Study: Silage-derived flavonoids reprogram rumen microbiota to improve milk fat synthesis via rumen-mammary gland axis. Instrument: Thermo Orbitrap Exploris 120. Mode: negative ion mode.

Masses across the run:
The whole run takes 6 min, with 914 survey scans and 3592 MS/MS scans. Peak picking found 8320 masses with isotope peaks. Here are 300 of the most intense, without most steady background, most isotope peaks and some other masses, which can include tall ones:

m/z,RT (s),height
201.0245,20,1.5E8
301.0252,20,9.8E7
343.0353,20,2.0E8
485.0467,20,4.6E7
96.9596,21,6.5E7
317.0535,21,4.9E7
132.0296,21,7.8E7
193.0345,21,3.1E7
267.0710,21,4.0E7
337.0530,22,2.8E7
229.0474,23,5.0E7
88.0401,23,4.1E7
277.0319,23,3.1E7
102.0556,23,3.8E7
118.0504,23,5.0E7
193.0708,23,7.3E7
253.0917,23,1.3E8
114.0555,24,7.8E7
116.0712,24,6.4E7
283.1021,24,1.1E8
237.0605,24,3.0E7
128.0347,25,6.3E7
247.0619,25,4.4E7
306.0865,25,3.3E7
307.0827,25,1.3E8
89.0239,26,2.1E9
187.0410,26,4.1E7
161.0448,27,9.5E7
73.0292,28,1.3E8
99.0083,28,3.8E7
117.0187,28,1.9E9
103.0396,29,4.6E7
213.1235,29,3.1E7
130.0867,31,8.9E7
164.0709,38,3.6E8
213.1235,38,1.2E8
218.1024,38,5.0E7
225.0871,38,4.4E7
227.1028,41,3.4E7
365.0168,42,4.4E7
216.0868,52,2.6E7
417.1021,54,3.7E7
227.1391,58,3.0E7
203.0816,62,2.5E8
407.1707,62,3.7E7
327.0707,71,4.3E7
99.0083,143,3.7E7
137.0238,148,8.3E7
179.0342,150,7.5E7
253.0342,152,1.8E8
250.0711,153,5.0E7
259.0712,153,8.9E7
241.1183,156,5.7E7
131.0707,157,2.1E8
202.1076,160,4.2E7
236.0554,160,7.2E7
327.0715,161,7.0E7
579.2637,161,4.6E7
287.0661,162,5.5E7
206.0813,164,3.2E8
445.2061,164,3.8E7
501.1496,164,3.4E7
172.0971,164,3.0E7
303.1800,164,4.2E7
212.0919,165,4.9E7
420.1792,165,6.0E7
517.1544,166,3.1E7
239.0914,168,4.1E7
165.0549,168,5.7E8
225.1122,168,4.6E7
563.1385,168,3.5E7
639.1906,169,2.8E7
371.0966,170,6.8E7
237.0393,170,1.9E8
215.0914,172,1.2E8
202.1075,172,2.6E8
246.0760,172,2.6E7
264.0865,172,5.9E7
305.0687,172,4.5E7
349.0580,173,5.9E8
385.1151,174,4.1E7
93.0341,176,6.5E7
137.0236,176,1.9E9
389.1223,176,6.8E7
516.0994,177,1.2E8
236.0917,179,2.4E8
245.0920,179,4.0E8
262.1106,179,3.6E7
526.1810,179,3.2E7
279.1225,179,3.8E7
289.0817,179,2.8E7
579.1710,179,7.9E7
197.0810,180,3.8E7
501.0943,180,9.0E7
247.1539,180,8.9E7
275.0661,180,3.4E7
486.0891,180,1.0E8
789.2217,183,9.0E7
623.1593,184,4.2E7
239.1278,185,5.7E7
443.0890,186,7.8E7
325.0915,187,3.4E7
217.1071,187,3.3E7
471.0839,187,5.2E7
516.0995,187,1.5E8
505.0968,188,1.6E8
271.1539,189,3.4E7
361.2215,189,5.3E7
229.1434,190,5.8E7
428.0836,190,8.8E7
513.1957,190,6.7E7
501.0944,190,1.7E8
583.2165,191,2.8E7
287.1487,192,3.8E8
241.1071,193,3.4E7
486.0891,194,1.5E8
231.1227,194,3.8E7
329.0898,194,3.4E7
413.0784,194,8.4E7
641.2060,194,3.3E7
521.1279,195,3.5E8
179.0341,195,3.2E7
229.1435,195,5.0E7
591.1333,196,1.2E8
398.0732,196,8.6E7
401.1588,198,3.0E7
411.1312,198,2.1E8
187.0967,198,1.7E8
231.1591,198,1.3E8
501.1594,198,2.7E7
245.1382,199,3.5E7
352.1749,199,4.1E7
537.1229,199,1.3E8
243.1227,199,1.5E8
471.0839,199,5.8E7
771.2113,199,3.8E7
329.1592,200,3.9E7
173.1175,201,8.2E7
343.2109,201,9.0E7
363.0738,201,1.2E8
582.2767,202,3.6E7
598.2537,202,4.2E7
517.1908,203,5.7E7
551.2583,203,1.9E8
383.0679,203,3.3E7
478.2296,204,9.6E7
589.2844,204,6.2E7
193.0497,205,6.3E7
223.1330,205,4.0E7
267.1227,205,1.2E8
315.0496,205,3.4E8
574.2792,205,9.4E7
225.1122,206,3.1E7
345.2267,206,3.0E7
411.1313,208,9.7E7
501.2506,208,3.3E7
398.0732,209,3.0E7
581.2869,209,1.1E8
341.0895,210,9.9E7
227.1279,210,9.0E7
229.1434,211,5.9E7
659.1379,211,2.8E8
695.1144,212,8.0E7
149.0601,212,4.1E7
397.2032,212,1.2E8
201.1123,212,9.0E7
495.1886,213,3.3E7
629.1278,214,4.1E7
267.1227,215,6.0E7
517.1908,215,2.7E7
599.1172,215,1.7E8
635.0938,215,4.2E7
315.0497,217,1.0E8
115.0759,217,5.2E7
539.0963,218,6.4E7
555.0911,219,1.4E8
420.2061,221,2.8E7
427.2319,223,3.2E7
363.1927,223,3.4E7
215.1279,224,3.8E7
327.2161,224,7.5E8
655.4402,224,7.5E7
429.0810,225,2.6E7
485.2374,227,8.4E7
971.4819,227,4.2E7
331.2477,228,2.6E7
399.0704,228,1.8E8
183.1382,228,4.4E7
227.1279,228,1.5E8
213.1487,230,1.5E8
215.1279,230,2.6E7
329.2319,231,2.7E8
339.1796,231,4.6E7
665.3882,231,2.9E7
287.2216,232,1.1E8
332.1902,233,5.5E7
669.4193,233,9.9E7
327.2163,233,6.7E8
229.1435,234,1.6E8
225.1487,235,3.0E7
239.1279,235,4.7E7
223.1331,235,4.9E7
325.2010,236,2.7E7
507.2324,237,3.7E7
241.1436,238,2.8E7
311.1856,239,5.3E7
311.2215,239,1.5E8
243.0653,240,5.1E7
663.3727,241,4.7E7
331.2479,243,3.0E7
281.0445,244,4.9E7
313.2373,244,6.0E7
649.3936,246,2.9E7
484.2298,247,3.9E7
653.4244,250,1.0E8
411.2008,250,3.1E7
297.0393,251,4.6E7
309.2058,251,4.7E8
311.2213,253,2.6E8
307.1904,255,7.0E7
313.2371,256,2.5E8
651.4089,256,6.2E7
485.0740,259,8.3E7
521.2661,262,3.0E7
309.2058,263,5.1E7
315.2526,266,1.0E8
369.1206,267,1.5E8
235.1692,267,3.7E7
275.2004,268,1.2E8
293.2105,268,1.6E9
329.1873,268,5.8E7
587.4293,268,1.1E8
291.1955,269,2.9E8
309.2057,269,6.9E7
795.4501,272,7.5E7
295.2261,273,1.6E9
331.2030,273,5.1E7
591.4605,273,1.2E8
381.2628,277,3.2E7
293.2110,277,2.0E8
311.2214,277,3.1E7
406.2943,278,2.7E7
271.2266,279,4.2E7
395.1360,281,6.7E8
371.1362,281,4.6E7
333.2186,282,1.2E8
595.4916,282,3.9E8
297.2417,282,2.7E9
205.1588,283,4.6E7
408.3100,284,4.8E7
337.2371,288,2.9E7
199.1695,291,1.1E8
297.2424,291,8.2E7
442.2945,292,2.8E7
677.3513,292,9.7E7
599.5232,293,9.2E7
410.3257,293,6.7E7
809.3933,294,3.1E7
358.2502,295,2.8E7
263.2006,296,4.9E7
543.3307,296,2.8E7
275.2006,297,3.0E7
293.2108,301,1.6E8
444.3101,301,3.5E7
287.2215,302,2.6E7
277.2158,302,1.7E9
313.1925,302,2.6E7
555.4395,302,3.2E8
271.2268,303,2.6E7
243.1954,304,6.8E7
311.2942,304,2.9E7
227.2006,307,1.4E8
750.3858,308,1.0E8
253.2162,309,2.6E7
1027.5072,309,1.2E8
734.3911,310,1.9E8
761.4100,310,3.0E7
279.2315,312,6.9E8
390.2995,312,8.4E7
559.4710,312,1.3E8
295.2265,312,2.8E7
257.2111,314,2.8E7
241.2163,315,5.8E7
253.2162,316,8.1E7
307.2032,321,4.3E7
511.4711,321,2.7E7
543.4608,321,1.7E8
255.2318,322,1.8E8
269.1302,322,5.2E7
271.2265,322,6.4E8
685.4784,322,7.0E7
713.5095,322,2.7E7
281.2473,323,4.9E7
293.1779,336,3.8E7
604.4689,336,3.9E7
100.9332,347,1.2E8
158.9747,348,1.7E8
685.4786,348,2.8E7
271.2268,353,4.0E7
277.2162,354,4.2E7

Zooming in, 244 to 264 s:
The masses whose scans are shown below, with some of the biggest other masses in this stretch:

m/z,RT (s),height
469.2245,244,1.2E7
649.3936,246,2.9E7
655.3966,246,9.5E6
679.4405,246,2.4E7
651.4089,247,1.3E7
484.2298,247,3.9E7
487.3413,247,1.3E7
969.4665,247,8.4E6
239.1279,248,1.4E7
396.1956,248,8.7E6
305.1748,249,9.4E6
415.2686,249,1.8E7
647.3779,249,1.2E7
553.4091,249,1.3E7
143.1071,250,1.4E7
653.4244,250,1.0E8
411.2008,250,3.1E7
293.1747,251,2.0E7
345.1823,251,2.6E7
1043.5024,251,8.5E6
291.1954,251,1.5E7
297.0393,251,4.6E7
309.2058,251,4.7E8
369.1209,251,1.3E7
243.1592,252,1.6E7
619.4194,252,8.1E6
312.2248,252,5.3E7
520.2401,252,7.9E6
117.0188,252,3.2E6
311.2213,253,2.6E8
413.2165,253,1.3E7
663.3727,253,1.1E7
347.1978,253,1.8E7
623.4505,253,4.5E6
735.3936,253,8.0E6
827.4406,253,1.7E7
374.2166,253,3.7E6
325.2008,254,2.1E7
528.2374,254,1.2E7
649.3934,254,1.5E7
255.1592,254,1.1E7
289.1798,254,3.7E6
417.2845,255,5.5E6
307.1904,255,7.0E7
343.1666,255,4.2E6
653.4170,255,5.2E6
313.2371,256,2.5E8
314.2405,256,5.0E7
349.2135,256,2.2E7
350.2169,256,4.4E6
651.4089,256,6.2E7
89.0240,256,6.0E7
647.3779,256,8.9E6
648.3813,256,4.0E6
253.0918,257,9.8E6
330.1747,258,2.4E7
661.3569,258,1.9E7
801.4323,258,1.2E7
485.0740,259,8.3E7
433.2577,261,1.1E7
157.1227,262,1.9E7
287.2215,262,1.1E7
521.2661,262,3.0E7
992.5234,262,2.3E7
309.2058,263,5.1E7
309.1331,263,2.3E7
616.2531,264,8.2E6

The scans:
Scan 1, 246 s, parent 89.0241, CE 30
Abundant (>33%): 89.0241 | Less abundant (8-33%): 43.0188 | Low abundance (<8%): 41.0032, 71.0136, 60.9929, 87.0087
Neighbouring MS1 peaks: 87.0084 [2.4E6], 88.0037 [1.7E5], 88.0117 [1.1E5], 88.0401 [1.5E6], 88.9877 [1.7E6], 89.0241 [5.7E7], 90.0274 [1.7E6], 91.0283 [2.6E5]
The ion is C3H5O3-. May be an in-source fragment.

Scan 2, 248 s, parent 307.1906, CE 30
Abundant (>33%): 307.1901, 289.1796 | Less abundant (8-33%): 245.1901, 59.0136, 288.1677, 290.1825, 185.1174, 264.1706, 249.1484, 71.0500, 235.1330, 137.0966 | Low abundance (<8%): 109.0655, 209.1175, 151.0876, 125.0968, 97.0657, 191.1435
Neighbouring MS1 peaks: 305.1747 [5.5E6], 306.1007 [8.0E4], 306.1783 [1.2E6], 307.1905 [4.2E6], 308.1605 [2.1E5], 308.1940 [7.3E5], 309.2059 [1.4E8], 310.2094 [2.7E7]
The ion is C18H27O4-.

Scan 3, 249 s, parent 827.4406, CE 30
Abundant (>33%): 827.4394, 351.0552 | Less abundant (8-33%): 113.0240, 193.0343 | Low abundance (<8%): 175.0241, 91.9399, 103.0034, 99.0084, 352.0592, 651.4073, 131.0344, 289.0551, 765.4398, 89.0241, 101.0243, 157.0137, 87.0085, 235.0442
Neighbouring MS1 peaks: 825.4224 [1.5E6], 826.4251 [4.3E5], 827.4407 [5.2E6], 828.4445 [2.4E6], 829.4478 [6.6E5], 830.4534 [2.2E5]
C42H67O16-; most likely C42H68O16 as [M-H]-. No structure assigned.

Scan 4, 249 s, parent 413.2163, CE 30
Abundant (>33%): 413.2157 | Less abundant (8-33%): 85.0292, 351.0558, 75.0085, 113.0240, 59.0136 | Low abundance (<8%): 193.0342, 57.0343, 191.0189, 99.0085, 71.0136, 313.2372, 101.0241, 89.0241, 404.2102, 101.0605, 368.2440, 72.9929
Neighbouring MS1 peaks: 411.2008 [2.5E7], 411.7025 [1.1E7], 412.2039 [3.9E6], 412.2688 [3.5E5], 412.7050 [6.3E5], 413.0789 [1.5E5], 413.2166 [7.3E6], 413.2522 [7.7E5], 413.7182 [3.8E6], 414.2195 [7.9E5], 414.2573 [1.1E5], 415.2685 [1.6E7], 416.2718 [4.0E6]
Reads as multiply charged ion. Another ion of the same compound would help confirm this.

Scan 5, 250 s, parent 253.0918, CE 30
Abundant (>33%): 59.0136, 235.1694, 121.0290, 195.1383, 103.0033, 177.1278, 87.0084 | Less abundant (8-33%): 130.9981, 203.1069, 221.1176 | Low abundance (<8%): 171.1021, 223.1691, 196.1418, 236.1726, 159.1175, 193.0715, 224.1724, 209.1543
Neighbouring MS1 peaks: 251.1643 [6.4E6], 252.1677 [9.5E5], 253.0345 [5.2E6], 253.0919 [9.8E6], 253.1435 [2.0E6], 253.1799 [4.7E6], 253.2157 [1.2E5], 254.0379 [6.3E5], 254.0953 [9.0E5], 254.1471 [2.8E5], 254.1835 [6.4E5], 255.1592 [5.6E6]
Best ion formula, uncertain: C9H17O8-. The spectrum may be mixed.

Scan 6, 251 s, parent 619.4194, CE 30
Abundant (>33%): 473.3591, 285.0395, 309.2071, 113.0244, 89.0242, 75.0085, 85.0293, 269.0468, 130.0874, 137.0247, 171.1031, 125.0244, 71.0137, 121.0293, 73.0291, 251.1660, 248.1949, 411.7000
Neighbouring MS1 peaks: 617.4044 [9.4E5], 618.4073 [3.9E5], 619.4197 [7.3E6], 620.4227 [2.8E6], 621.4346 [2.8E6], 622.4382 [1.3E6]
The ion is C36H59O8-.

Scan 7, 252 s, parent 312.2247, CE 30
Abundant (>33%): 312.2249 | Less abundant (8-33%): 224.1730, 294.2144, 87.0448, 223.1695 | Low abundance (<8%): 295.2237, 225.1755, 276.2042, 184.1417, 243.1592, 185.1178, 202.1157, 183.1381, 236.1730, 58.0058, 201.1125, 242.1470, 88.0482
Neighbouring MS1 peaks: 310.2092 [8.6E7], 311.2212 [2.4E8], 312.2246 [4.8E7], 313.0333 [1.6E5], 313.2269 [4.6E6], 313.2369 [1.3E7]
Best ion formula, uncertain: C18H31O4-. What was isolated is the M+1 isotope of that ion.

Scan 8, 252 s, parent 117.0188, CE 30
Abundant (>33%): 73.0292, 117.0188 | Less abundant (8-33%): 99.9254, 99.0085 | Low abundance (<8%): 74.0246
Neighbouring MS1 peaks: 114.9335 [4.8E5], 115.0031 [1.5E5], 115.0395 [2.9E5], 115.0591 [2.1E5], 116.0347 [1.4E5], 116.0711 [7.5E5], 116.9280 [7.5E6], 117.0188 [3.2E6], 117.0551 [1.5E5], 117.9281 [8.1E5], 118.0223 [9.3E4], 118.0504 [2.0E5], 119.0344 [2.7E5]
C4H5O4-; most likely C4H6O4 as [M-H]-. No structure assigned.
Candidates for C4H6O4 [M-H]-, with the chance of each: Succinic acid, O=C(O)CCC(=O)O 37%; none of these 63%

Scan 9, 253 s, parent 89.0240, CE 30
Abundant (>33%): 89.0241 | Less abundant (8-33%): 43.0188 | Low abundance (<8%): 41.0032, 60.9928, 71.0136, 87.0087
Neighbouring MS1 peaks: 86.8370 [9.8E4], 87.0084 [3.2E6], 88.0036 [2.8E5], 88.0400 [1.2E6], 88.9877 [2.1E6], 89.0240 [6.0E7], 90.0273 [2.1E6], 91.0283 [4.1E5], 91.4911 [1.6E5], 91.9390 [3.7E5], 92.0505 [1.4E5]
The ion is C3H5O3-. May be an in-source fragment.

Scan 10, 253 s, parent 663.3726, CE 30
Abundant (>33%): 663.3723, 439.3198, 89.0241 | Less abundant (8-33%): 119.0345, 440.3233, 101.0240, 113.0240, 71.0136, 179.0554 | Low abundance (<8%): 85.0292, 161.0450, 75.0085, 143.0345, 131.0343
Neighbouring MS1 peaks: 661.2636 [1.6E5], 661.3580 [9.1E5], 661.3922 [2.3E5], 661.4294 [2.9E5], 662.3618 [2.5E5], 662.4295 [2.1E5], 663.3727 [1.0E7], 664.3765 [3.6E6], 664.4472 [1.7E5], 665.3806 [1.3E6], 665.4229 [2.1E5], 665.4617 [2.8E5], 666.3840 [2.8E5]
Tentative: Medicagenic acid 3-O-beta-D-glucoside (C36H56O11, [M-H]-), CC1(C)CCC2(C(=O)O)CCC3(C)C(=CCC4C5(C)CC(O)C(OC6OC(CO)C(O)C(O)C6O)C(C)(C(=O)O)C5CCC43C)C2C1, or a close isomer.

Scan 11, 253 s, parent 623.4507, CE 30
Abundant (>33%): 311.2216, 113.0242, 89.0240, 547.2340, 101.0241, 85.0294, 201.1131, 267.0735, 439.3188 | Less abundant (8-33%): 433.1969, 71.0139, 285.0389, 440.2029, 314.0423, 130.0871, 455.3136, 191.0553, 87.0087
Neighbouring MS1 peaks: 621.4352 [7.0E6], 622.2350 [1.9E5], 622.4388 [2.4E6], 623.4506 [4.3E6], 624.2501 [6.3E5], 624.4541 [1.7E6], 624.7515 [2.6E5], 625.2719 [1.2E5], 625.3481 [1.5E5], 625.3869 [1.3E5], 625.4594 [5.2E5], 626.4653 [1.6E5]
Best ion formula, uncertain: C36H63O8-. This scan alone may not settle the call.

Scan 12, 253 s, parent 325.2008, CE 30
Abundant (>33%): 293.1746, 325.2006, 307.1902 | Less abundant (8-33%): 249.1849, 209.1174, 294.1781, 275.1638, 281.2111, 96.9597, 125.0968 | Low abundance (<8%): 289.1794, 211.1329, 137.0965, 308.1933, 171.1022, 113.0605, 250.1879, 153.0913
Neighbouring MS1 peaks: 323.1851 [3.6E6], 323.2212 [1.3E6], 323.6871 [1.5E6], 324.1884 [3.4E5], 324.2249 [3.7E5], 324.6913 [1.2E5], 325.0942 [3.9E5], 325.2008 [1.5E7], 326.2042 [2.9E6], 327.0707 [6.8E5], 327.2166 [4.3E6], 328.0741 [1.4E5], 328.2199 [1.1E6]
The ion is C18H29O5-.

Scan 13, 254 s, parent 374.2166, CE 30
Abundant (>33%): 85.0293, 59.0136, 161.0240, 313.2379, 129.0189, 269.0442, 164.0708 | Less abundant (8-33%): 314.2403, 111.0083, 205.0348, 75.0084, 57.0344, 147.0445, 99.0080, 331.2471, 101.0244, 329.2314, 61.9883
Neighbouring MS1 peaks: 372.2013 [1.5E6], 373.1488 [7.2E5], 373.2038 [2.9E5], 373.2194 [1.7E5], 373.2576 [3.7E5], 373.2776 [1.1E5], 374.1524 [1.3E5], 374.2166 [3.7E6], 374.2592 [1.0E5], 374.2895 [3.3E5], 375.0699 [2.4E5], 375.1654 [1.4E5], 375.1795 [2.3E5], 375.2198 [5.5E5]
Low-mass fragments fit 129.0189 C5H5O4-, 111.0083 C5H3O3-, 85.0293 C4H5O2-, 75.0084 C2H3O3-, 59.0136 C2H3O2-.

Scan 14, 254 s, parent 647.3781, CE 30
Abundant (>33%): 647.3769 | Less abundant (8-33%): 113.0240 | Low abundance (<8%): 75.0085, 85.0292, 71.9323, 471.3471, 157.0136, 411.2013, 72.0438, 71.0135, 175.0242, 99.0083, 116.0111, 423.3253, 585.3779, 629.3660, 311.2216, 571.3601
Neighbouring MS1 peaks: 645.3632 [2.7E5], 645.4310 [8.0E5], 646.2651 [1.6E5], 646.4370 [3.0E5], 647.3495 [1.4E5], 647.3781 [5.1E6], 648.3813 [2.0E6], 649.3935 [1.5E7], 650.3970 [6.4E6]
Level 3: C36H56O10 | [M-H]- | Olean-12-en-28-oic acid, 3-(beta-D-glucopyranuronosyloxy)-23-hydroxy-, (3beta,5xi,9xi,18xi)- or isomer | CC1(C)CCC2(C(=O)O)CCC3(C)C(=CCC4C5(C)CCC(OC6OC(C(=O)O)C(O)C(O)C6O)C(C)(CO)C5CCC43C)C2C1

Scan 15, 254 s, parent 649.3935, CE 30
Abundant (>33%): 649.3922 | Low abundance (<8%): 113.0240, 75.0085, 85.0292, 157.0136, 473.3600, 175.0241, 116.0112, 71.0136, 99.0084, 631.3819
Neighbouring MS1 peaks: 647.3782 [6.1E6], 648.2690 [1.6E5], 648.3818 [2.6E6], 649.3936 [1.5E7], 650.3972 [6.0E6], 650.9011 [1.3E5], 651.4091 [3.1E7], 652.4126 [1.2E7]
C36H57O10-; most likely C36H58O10 as [M-H]-. No structure assigned.
Candidates for C36H58O10 [M-H]-, with the chance of each: soyasapogenol A 3-O-beta-glucuronide, CC1(C)CC2C3=CCC4C5(C)CCC(OC6OC(C(=O)O)C(O)C(O)C6O)C(C)(CO)C5CCC4(C)C3(C)CCC2(C)C(O)C1O 24%; CC1(C)CCC2(CO)C(O)CC3(C)C(=CCC4C5(C)CCC(OC6OC(C(=O)O)C(O)C(O)C6O)C(C)(CO)C5CCC43C)C2C1 5%; none of these 71%

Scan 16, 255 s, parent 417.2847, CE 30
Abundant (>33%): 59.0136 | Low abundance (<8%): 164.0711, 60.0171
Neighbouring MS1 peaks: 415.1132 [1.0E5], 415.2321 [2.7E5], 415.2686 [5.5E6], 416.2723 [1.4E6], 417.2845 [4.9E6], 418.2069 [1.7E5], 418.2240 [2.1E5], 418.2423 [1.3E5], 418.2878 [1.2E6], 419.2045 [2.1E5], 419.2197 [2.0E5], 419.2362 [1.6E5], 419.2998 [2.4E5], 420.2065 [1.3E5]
Candidate ion formulas, none certain: C23H37N4O3-, score 0.73; C22H41O7-, score 0.24. The first would be C23H38N4O3 as [M-H]-. Low-mass fragments fit 59.0136 C2H3O2-.

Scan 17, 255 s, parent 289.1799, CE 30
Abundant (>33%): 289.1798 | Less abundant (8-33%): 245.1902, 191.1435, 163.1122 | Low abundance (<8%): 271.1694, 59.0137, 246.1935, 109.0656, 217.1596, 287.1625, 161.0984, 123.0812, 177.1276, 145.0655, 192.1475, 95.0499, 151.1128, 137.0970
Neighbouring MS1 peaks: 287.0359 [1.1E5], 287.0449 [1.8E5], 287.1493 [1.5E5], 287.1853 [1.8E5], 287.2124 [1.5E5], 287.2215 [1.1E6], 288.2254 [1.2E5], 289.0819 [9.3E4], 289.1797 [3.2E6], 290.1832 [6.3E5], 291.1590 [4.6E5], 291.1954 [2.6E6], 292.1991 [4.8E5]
Elutes with scan 2, and together they fit one molecule, C18H28O4, as [M-H]- there and [M-H-H2O]- here. The ion is then C18H25O3-.

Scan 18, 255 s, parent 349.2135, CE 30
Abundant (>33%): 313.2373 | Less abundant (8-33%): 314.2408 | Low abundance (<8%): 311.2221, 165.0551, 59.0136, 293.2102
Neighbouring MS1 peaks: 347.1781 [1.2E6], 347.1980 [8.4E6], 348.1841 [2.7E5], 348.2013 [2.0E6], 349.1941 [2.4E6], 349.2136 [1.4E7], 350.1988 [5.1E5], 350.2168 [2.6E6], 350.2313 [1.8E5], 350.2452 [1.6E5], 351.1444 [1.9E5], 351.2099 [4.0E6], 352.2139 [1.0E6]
C18H34ClO4-; most likely C18H34O4 as [M+Cl]-. No structure assigned.

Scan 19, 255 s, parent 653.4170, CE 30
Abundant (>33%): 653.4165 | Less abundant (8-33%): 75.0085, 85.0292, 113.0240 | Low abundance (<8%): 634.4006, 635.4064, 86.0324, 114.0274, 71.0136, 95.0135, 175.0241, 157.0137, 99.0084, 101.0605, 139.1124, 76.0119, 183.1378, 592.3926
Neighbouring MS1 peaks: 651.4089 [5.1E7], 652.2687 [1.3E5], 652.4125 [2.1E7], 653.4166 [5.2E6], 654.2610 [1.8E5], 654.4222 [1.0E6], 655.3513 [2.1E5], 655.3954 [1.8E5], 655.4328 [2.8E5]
Candidate ion formulas, none certain: C43H57O5-, score 0.69. The first would be C43H58O5 as [M-H]-. Mass differences fit H2O to 635.4064. Low-mass fragments fit 113.0240 C5H5O3-, 95.0135 C5H3O2-, 85.0292 C4H5O2-, 75.0085 C2H3O3-, 71.0136 C3H3O2-. Possible markers: 113.0240 (hexuronic acid or hexose fragment).

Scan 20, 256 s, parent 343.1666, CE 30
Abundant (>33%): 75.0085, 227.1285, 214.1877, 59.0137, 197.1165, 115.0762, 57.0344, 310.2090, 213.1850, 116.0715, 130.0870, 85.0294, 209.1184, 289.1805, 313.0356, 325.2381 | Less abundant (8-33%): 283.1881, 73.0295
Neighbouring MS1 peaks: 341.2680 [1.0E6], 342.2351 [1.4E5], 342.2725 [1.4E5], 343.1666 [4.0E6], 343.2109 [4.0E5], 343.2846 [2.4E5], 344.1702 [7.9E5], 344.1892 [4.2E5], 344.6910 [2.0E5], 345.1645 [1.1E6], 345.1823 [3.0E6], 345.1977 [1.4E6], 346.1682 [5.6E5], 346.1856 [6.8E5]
Comes out with scan 2, and together they fit one molecule, C18H28O4, as [M-H]- there and [M+Cl]- here. So this ion is probably C18H28ClO4-.

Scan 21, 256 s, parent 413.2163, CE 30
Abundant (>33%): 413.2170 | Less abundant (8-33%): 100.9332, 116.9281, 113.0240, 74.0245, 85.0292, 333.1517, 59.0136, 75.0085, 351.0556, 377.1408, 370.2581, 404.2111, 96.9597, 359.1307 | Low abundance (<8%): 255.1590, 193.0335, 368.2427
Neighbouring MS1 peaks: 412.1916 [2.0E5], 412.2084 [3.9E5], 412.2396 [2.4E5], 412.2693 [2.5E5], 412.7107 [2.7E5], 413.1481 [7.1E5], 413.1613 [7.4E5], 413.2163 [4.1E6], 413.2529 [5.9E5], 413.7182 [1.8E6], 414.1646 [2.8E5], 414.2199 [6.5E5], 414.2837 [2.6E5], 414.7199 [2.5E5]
Reads as multiply charged ion. Another ion of the same compound would help confirm this. The spectrum may be mixed.

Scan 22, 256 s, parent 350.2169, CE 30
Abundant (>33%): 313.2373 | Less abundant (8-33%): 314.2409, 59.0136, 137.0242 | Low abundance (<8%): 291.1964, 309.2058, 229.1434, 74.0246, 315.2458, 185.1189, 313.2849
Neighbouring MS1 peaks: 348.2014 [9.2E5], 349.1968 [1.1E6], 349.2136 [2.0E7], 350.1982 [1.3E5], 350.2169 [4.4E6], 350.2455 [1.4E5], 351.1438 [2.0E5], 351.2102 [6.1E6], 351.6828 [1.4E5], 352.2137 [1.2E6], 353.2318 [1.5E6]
C18H34ClO4-; most likely C18H34O4 as [M+Cl]-. No structure assigned. What was isolated is the M+1 isotope of that ion.

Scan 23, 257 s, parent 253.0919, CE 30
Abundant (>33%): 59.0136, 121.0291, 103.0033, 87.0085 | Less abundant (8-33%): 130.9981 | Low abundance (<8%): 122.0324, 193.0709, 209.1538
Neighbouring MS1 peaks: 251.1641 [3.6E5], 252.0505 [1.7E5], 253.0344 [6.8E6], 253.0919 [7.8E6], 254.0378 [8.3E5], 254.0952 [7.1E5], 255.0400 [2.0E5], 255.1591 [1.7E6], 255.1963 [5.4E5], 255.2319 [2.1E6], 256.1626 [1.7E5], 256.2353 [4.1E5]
The ion is C9H17O8-.
Candidates for C7H14O6 [M+CH3COO]-, with the chance of each: Quebrachitol, COC1C(O)C(O)C(O)C(O)C1O 10%; Methyl beta-galactoside, COC1OC(CO)C(O)C(O)C1O 4%; none of these 86%

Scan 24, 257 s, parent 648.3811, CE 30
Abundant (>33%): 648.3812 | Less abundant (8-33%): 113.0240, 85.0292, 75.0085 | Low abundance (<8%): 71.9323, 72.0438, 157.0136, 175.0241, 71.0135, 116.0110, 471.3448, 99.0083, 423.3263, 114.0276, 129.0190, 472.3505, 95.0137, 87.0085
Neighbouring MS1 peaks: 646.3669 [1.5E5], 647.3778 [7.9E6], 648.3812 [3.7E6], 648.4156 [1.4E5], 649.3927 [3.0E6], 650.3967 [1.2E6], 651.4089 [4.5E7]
[M-H]- of C36H56O10; probably CC1(C)CCC2(C(=O)O)CCC3(C)C(=CCC4C5(C)CCC(OC6OC(C(=O)O)C(O)C(O)C6O)C(C)(CO)C5CCC43C)C2C1 or a near isomer. Class: Prenol lipids. What was isolated is the M+1 isotope of that ion.

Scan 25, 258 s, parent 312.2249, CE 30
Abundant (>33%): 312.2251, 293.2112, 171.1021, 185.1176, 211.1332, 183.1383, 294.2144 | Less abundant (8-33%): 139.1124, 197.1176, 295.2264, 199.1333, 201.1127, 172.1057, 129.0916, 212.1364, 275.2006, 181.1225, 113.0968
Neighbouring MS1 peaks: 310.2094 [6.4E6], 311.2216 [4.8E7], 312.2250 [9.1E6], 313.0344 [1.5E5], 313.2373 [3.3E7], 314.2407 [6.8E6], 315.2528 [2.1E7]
C18H31O4-; most likely C18H32O4 as [M-H]-. No structure assigned. What was isolated is the M+1 isotope of that ion.

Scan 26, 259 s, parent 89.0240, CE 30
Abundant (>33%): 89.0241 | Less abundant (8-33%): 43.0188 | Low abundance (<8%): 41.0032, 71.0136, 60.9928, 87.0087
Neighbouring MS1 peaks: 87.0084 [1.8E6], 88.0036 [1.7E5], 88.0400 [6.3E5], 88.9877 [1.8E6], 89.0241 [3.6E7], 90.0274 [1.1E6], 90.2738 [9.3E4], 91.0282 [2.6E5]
The ion is C3H5O3-. May be an in-source fragment.

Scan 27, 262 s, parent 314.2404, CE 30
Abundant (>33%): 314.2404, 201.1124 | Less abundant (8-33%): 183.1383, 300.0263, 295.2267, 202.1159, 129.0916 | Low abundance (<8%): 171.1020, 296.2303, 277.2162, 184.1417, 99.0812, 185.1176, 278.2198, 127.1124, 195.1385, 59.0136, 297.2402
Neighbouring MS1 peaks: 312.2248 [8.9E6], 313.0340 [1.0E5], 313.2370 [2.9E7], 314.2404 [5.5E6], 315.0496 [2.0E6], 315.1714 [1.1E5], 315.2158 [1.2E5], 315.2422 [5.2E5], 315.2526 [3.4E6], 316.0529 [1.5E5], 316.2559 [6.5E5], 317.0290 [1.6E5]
The ion is C18H33O4-. What was isolated is the M+1 isotope of that ion.

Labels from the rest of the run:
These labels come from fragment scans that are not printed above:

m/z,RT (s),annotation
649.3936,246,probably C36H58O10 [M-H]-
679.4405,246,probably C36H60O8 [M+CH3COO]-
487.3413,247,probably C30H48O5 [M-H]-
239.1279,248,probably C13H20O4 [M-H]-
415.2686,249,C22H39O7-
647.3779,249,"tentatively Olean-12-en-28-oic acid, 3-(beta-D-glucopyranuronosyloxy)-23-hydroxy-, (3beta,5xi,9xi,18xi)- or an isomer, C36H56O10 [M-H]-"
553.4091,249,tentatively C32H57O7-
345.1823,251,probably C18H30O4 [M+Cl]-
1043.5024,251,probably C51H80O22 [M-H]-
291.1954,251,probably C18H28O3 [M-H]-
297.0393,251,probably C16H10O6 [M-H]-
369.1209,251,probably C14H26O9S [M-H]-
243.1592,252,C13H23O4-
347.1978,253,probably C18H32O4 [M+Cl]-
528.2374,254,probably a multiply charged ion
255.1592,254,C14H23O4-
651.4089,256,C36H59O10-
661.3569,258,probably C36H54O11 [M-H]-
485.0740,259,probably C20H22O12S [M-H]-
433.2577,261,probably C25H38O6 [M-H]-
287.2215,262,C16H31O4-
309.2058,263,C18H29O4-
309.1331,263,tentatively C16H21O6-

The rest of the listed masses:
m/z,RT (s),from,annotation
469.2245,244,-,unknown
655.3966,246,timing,probably [M+Cl]- of the molecule that gives 679.4405 (C36H60O8)
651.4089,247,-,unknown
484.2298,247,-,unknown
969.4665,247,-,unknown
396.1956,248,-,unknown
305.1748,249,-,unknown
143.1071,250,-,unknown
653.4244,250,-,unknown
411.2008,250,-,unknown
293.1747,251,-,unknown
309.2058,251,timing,probably [M-H]- of the molecule that gives 345.1823 (C18H30O4)
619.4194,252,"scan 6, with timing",probably [2M-H]- of the molecule that gives 345.1823 (C18H30O4)
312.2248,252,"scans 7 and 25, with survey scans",probably an isotope peak of 311.2213
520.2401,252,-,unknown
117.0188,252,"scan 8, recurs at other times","probably C4H6O4 [M-H]- (perhaps background, or a peak's tail)"
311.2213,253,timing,probably [M-H]- of the molecule that gives 347.1978 (C18H32O4)
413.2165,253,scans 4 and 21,probably a multiply charged ion
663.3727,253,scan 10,"tentatively Medicagenic acid 3-O-beta-D-glucoside or an isomer, C36H56O11 [M-H]-"
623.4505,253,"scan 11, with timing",probably [2M-H]- of the molecule that gives 347.1978 (C18H32O4)
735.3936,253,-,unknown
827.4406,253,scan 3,probably C42H68O16 [M-H]-
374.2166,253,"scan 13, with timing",probably [M+NO3]- of the molecule that gives 347.1978 (C18H32O4)
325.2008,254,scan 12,C18H29O5-
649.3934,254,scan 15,probably C36H58O10 [M-H]-
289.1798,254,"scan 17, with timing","C18H25O3-, probably an in-source fragment of the molecule that gives 343.1666 (C18H28O4)"
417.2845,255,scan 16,unknown
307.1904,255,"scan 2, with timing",probably [M-H]- of the molecule that gives 343.1666 (C18H28O4)
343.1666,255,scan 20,probably C18H28O4 [M+Cl]-
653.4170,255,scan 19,unknown
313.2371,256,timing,probably [M-H]- of the molecule that gives 349.2135 (C18H34O4)
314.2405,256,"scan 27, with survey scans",probably an isotope peak of 313.2371
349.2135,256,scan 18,probably C18H34O4 [M+Cl]-
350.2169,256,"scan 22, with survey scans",probably an isotope peak of 349.2135
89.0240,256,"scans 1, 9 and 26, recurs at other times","C3H5O3- (perhaps background, or a peak's tail)"
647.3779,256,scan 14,"tentatively Olean-12-en-28-oic acid, 3-(beta-D-glucopyranuronosyloxy)-23-hydroxy-, (3beta,5xi,9xi,18xi)- or an isomer, C36H56O10 [M-H]-"
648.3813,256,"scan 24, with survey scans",probably an isotope peak of 647.3779
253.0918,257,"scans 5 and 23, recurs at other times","tentatively C9H17O8- (the spectrum may be mixed) (perhaps background, or a peak's tail)"
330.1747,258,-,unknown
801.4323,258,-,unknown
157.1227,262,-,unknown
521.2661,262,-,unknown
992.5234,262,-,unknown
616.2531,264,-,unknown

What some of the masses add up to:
- At 246 s, 2 masses probably come from one molecule, C36H60O8: 679.4405 [M+CH3COO]- and 655.3966 [M+Cl]-.
- At 251 s, 3 masses probably come from one molecule, C18H30O4: 345.1823 [M+Cl]-, 309.2058 [M-H]- and 619.4194 [2M-H]-.
- At 253 s, 4 masses probably come from one molecule, C18H32O4: 347.1978 [M+Cl]-, 311.2213 [M-H]-, 374.2166 [M+NO3]- and 623.4505 [2M-H]-.
- At 255 s, 3 masses probably come from one molecule, C18H28O4: 343.1666 [M+Cl]-, 307.1904 [M-H]- and 289.1798 fragment.
- At 256 s, 2 masses probably come from one molecule, C18H34O4: 349.2135 [M+Cl]- and 313.2371 [M-H]-.